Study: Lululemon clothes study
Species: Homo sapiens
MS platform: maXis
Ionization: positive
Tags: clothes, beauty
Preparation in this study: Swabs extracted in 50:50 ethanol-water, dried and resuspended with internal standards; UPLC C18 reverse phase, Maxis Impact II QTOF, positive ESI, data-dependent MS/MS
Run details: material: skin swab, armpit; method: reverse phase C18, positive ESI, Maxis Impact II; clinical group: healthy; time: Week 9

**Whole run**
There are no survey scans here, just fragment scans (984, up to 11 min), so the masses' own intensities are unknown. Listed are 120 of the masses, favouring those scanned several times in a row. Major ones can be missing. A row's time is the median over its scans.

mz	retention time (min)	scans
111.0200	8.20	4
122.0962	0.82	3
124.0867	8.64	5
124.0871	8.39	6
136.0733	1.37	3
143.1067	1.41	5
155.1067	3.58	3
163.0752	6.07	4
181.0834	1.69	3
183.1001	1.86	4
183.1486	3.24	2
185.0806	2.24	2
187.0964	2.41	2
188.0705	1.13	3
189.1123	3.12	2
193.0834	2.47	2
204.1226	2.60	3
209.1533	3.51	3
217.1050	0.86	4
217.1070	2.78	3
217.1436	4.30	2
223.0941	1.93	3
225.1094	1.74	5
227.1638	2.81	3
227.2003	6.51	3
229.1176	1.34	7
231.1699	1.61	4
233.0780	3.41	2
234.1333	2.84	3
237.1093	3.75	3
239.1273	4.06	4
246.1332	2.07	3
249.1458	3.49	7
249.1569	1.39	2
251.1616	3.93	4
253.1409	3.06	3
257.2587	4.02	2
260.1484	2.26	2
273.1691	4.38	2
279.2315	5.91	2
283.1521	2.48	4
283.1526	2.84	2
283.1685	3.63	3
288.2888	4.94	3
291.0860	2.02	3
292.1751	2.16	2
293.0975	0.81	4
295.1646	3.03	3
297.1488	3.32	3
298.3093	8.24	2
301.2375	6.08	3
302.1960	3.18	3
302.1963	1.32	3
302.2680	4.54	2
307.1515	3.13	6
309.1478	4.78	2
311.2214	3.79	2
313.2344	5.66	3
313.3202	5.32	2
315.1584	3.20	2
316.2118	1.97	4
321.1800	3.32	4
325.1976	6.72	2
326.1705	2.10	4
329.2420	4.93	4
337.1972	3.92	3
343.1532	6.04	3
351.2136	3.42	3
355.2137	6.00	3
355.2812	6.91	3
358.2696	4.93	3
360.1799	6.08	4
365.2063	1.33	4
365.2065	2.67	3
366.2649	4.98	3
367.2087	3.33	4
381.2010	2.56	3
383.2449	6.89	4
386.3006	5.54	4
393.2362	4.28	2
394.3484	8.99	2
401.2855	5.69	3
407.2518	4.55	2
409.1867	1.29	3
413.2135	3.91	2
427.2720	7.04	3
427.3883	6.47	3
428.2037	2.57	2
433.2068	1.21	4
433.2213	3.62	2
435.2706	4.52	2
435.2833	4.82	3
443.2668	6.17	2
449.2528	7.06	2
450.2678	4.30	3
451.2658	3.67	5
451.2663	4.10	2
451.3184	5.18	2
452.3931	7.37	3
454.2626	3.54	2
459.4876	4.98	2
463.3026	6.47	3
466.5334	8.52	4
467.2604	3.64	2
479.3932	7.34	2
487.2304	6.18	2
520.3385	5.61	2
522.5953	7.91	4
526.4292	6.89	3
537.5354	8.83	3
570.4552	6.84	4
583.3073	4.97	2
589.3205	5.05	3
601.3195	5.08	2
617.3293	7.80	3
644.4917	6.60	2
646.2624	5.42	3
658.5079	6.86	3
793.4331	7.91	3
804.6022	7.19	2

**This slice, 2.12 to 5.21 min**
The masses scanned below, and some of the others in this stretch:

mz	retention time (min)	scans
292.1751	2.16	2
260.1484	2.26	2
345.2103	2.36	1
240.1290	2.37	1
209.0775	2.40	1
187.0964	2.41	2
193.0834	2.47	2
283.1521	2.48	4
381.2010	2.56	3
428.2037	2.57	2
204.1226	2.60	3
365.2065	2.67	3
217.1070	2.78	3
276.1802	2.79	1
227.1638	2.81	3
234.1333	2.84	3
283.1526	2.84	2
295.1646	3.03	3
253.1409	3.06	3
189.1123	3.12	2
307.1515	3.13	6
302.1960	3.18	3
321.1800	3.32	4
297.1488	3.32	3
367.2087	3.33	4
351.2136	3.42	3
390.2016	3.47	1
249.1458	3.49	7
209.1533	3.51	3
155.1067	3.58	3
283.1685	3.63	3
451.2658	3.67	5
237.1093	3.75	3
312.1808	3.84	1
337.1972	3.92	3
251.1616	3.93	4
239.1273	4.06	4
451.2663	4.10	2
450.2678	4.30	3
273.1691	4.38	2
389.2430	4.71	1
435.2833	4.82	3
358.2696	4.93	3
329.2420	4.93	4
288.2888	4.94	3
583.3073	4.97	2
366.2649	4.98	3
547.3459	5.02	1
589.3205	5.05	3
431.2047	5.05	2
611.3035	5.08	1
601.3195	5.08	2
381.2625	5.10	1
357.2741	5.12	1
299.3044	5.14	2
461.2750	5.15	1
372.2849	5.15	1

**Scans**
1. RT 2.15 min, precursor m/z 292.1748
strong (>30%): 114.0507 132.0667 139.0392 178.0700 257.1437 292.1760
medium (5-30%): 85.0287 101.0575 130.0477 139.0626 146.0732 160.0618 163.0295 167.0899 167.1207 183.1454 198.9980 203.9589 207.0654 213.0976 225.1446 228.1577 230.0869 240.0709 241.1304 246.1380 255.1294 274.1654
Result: Precursor loses H2O to 274.1654, CH2O2 + H2O to 228.1577. No formula scored well. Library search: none.

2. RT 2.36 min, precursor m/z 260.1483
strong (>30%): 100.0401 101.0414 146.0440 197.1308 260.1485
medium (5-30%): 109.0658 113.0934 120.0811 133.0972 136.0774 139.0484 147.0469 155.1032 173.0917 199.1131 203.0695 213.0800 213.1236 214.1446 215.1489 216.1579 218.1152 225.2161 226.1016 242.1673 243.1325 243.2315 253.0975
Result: Precursor loses CO2 to 216.1579, CH2O2 to 214.1446. Ion formula probably C12H22NO5+. This scan alone may not settle the call.

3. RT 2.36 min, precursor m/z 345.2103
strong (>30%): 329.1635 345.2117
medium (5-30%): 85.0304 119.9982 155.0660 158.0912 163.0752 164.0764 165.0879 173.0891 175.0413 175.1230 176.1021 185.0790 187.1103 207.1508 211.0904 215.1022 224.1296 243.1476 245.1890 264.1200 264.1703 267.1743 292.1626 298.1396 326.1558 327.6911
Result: Ion formula probably C14H33O9+. Another ion of the same compound would help confirm this. Some main peaks are unassigned, so the spectrum may be mixed.

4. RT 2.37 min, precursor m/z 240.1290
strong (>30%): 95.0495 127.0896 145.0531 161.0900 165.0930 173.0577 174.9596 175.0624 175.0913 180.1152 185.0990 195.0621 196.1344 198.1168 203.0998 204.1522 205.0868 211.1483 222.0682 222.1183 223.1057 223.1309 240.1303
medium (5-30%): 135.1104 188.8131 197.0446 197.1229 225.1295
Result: Precursor loses H2O to 222.1183, HCl to 204.1522, HNCO to 197.1229. No formula scored well. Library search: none.

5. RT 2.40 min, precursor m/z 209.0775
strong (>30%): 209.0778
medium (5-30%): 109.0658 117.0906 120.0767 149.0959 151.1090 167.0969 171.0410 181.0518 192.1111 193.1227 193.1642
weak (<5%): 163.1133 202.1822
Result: Ion formula probably C9H14NaO4+. This scan alone may not settle the call.

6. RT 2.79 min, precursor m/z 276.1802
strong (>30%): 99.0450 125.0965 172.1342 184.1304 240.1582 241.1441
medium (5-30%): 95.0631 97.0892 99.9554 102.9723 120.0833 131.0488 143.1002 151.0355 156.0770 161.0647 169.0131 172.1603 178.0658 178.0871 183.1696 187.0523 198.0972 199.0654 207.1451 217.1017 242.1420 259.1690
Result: Precursor loses H2O + NH3 to 241.1441, 2 H2O to 240.1582. Ranked ion formulas (unconfirmed): C13H26NO5+ 0.33. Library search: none.

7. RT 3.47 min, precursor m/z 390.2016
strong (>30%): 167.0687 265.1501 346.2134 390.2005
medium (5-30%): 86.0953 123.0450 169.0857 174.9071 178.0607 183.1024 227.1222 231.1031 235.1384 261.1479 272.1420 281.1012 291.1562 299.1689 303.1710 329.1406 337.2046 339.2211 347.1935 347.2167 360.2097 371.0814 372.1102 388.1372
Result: Precursor loses HNCO to 347.1935, CO2 to 346.2134. Fragments with one fitting formula: 86.0953 C5H12N+. No formula scored well. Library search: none.

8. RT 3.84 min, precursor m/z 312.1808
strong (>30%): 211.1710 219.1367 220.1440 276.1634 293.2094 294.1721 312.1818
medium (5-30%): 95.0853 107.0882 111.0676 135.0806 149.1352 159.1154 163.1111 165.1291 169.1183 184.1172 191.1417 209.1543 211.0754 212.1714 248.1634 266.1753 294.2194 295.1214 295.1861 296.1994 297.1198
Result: Precursor loses H2O to 294.1721, CH2O2 to 266.1753, CH2O2 + H2O to 248.1634. Peaks explained: 294.1721 C16H24NO4+, 219.1367 C14H19O2+, 211.1710 C13H23O2+, 159.1154 C12H15+. Ion formula probably C16H26NO5+.

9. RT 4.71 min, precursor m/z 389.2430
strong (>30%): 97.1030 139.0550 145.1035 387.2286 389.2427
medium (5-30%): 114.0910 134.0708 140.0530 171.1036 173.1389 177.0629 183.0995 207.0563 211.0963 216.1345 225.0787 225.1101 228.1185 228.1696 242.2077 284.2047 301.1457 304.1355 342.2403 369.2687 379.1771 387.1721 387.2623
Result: Fragments with one fitting formula: 97.1030 C7H13+. No formula scored well. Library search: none.

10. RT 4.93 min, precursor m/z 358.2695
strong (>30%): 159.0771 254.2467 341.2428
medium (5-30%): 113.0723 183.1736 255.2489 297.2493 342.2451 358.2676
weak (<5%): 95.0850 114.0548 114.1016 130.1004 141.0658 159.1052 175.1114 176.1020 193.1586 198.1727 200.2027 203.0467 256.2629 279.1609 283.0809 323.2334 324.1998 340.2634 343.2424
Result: Assigned ions: 341.2428 C18H33N2O4+, 254.2467 C16H32NO+, 183.1736 C12H23O+, 159.0771 C6H11N2O3+, 113.0723 C5H9N2O+. Likely formula C18H35N3O4 ([M+H]+, ion C18H36N3O4+).
Ranked candidates for C18H35N3O4 [M+H]+:
  Citrulline-C12:0, CCCCCCCCCCCC(=O)NC(CCCNC(N)=O)C(=O)O (in silico) 10%
  not listed 90%

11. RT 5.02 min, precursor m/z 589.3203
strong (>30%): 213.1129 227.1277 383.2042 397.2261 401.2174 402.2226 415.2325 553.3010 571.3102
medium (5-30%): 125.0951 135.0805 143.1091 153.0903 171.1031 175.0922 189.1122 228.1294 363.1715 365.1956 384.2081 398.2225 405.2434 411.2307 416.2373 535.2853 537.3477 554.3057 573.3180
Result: Precursor loses H2O to 571.3102, 2 H2O to 553.3010, 3 H2O to 535.2853. Peaks explained: 571.3102 C29H47O11+, 553.3010 C29H45O10+, 401.2174 C20H33O8+, 227.1277 C12H19O4+. Ion formula probably C29H49O12+.

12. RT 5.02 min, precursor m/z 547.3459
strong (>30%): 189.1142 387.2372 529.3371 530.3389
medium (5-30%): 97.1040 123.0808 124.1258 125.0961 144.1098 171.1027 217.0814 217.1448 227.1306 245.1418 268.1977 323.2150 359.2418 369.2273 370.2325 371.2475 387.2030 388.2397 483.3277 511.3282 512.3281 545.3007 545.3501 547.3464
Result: Precursor loses H2O to 529.3371. Peaks explained: 529.3371 C28H49O9+, 387.2372 C20H35O7+, 359.2418 C19H35O6+, 189.1142 C9H17O4+. Ion formula probably C28H51O10+.

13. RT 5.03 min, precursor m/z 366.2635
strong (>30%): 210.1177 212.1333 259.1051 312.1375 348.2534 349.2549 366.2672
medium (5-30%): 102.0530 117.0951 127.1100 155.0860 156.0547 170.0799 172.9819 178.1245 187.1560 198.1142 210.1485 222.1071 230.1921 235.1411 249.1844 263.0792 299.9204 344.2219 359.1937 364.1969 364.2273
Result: Precursor loses H2O to 348.2534. Assigned product ions: 348.2534 C21H34NO3+, 249.1844 C16H25O2+, 230.1921 C16H24N+, 210.1485 C12H20NO2+, 178.1245 C11H16NO+, 155.0860 C12H11+. Ion formula probably C21H36NO4+. Some main peaks are unassigned, so the spectrum may be mixed.

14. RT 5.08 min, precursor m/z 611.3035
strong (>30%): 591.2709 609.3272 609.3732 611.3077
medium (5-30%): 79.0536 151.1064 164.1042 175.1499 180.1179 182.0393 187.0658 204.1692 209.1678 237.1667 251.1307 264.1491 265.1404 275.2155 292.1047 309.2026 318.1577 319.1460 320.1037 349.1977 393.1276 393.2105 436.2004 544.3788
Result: Composition C29H48NaO12+; not identified further. Another ion of the same compound would help confirm this.

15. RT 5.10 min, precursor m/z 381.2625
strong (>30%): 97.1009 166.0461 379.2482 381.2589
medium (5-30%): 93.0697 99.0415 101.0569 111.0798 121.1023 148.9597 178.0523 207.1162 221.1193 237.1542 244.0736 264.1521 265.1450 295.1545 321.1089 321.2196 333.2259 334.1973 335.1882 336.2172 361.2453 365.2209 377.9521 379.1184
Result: Peaks explained: 295.1545 C16H23O5+, 265.1450 C15H21O4+, 97.1009 C7H13+, 93.0697 C7H9+. Ion formula probably C22H37O5+. Some main peaks are unassigned, so the spectrum may be mixed.

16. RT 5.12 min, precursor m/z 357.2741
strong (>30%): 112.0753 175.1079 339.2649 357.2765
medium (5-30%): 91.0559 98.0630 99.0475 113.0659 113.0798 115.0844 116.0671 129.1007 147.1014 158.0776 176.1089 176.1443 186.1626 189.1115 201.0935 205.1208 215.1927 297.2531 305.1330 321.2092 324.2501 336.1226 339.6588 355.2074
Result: Fragment formulas: 339.2649 C19H35N2O3+, 175.1079 C7H15N2O3+, 129.1007 C6H13N2O+, 112.0753 C6H10NO+. Composition C19H37N2O4+; not identified further.
Ranked candidates for C19H36N2O4 [M+H]+:
  2-(dodecanoylamino)-5-(ethylamino)-5-oxopentanoic acid, CCCCCCCCCCCC(=O)NC(CCC(=O)NCC)C(=O)O 20%
  not listed 80%

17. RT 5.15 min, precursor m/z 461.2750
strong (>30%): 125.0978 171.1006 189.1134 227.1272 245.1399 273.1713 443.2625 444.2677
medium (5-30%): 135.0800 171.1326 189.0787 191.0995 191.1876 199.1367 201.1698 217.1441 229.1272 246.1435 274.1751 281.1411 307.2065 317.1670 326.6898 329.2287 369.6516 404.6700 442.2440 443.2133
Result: Precursor loses H2O to 443.2625. Ion formula probably C23H41O9+. This scan alone may not settle the call.

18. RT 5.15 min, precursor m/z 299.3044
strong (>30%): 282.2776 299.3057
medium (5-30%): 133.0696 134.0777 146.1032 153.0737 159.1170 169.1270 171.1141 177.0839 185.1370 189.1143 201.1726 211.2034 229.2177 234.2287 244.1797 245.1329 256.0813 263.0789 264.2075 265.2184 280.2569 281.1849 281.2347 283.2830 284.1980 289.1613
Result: Precursor loses NH3 to 282.2776. Ion formula probably C18H39N2O+. This scan alone may not settle the call. Some main peaks are unassigned, so the spectrum may be mixed.

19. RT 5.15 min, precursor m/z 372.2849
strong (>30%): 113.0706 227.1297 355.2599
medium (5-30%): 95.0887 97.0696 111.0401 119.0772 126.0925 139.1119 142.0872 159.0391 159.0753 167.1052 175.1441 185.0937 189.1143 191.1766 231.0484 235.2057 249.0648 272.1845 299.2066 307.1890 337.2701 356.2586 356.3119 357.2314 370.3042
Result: Peaks explained: 356.2586 C18H34N3O4+, 355.2599 C19H35N2O4+, 227.1297 C12H19O4+, 142.0872 C7H12NO2+, 139.1119 C9H15O+, 113.0706 C5H9N2O+. Ion formula probably C19H38N3O4+.

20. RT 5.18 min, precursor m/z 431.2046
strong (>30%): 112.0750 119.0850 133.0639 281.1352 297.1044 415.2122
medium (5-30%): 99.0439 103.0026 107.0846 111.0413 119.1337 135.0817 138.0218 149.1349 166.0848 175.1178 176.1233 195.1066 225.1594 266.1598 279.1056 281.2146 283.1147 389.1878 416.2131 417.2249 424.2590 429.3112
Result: Fragments: 135.0817 C9H11O+, 133.0639 C9H9O+, 119.0850 C9H11+, 107.0846 C8H11+. Ion formula probably C24H31O7+. Some main peaks are unassigned, so the spectrum may be mixed.

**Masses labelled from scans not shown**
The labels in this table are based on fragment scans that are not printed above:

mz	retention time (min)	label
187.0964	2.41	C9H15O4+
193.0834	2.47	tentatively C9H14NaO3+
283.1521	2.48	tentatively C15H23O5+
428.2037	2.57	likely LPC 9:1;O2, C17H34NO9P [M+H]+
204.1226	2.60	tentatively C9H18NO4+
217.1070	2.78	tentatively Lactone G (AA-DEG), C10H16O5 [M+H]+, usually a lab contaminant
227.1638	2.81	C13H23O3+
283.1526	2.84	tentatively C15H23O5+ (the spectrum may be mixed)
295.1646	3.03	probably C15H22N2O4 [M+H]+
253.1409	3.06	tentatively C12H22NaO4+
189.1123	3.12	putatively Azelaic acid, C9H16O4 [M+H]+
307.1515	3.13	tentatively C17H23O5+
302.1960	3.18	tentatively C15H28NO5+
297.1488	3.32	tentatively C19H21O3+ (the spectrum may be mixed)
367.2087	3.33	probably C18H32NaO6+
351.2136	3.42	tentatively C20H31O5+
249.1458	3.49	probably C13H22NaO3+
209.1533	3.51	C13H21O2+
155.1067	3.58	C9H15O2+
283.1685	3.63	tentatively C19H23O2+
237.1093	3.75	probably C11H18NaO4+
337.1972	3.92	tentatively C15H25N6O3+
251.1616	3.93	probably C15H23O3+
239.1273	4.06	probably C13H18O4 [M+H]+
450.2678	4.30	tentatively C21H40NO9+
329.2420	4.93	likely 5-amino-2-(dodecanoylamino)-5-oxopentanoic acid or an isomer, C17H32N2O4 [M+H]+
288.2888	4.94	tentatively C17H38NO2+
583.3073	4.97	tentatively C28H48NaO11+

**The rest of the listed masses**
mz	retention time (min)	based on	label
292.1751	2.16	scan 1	unassigned
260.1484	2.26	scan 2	tentatively C12H22NO5+
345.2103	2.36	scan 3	tentatively C14H33O9+ (the spectrum may be mixed)
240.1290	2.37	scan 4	unassigned
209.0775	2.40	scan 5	tentatively C9H14NaO4+
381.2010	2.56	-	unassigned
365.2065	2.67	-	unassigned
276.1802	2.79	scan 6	unassigned
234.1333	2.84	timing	probably [M+NH4]+ of the molecule that gives 217.1070 (tentatively Lactone G (AA-DEG)), usually a lab contaminant
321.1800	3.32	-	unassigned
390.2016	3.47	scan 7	unassigned
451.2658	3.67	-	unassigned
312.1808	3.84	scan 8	tentatively C16H26NO5+
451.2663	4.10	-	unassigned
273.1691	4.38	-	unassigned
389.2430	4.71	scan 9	unassigned
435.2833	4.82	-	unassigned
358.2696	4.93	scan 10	probably C18H35N3O4 [M+H]+
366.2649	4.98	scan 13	tentatively C21H36NO4+ (the spectrum may be mixed)
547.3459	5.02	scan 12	tentatively C28H51O10+
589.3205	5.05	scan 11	tentatively C29H49O12+
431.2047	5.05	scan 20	tentatively C24H31O7+ (the spectrum may be mixed)
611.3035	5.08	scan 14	probably C29H48NaO12+
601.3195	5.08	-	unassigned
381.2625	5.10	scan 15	tentatively C22H37O5+ (the spectrum may be mixed)
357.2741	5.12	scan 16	C19H37N2O4+
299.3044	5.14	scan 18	tentatively C18H39N2O+ (the spectrum may be mixed)
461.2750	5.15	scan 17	tentatively C23H41O9+
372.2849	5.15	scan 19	tentatively C19H38N3O4+

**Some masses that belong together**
- At 2.78 min, 2 masses probably come from one molecule, tentatively Lactone G (AA-DEG) (C10H16O5), usually a lab contaminant: 217.1070 [M+H]+ and 234.1333 [M+NH4]+.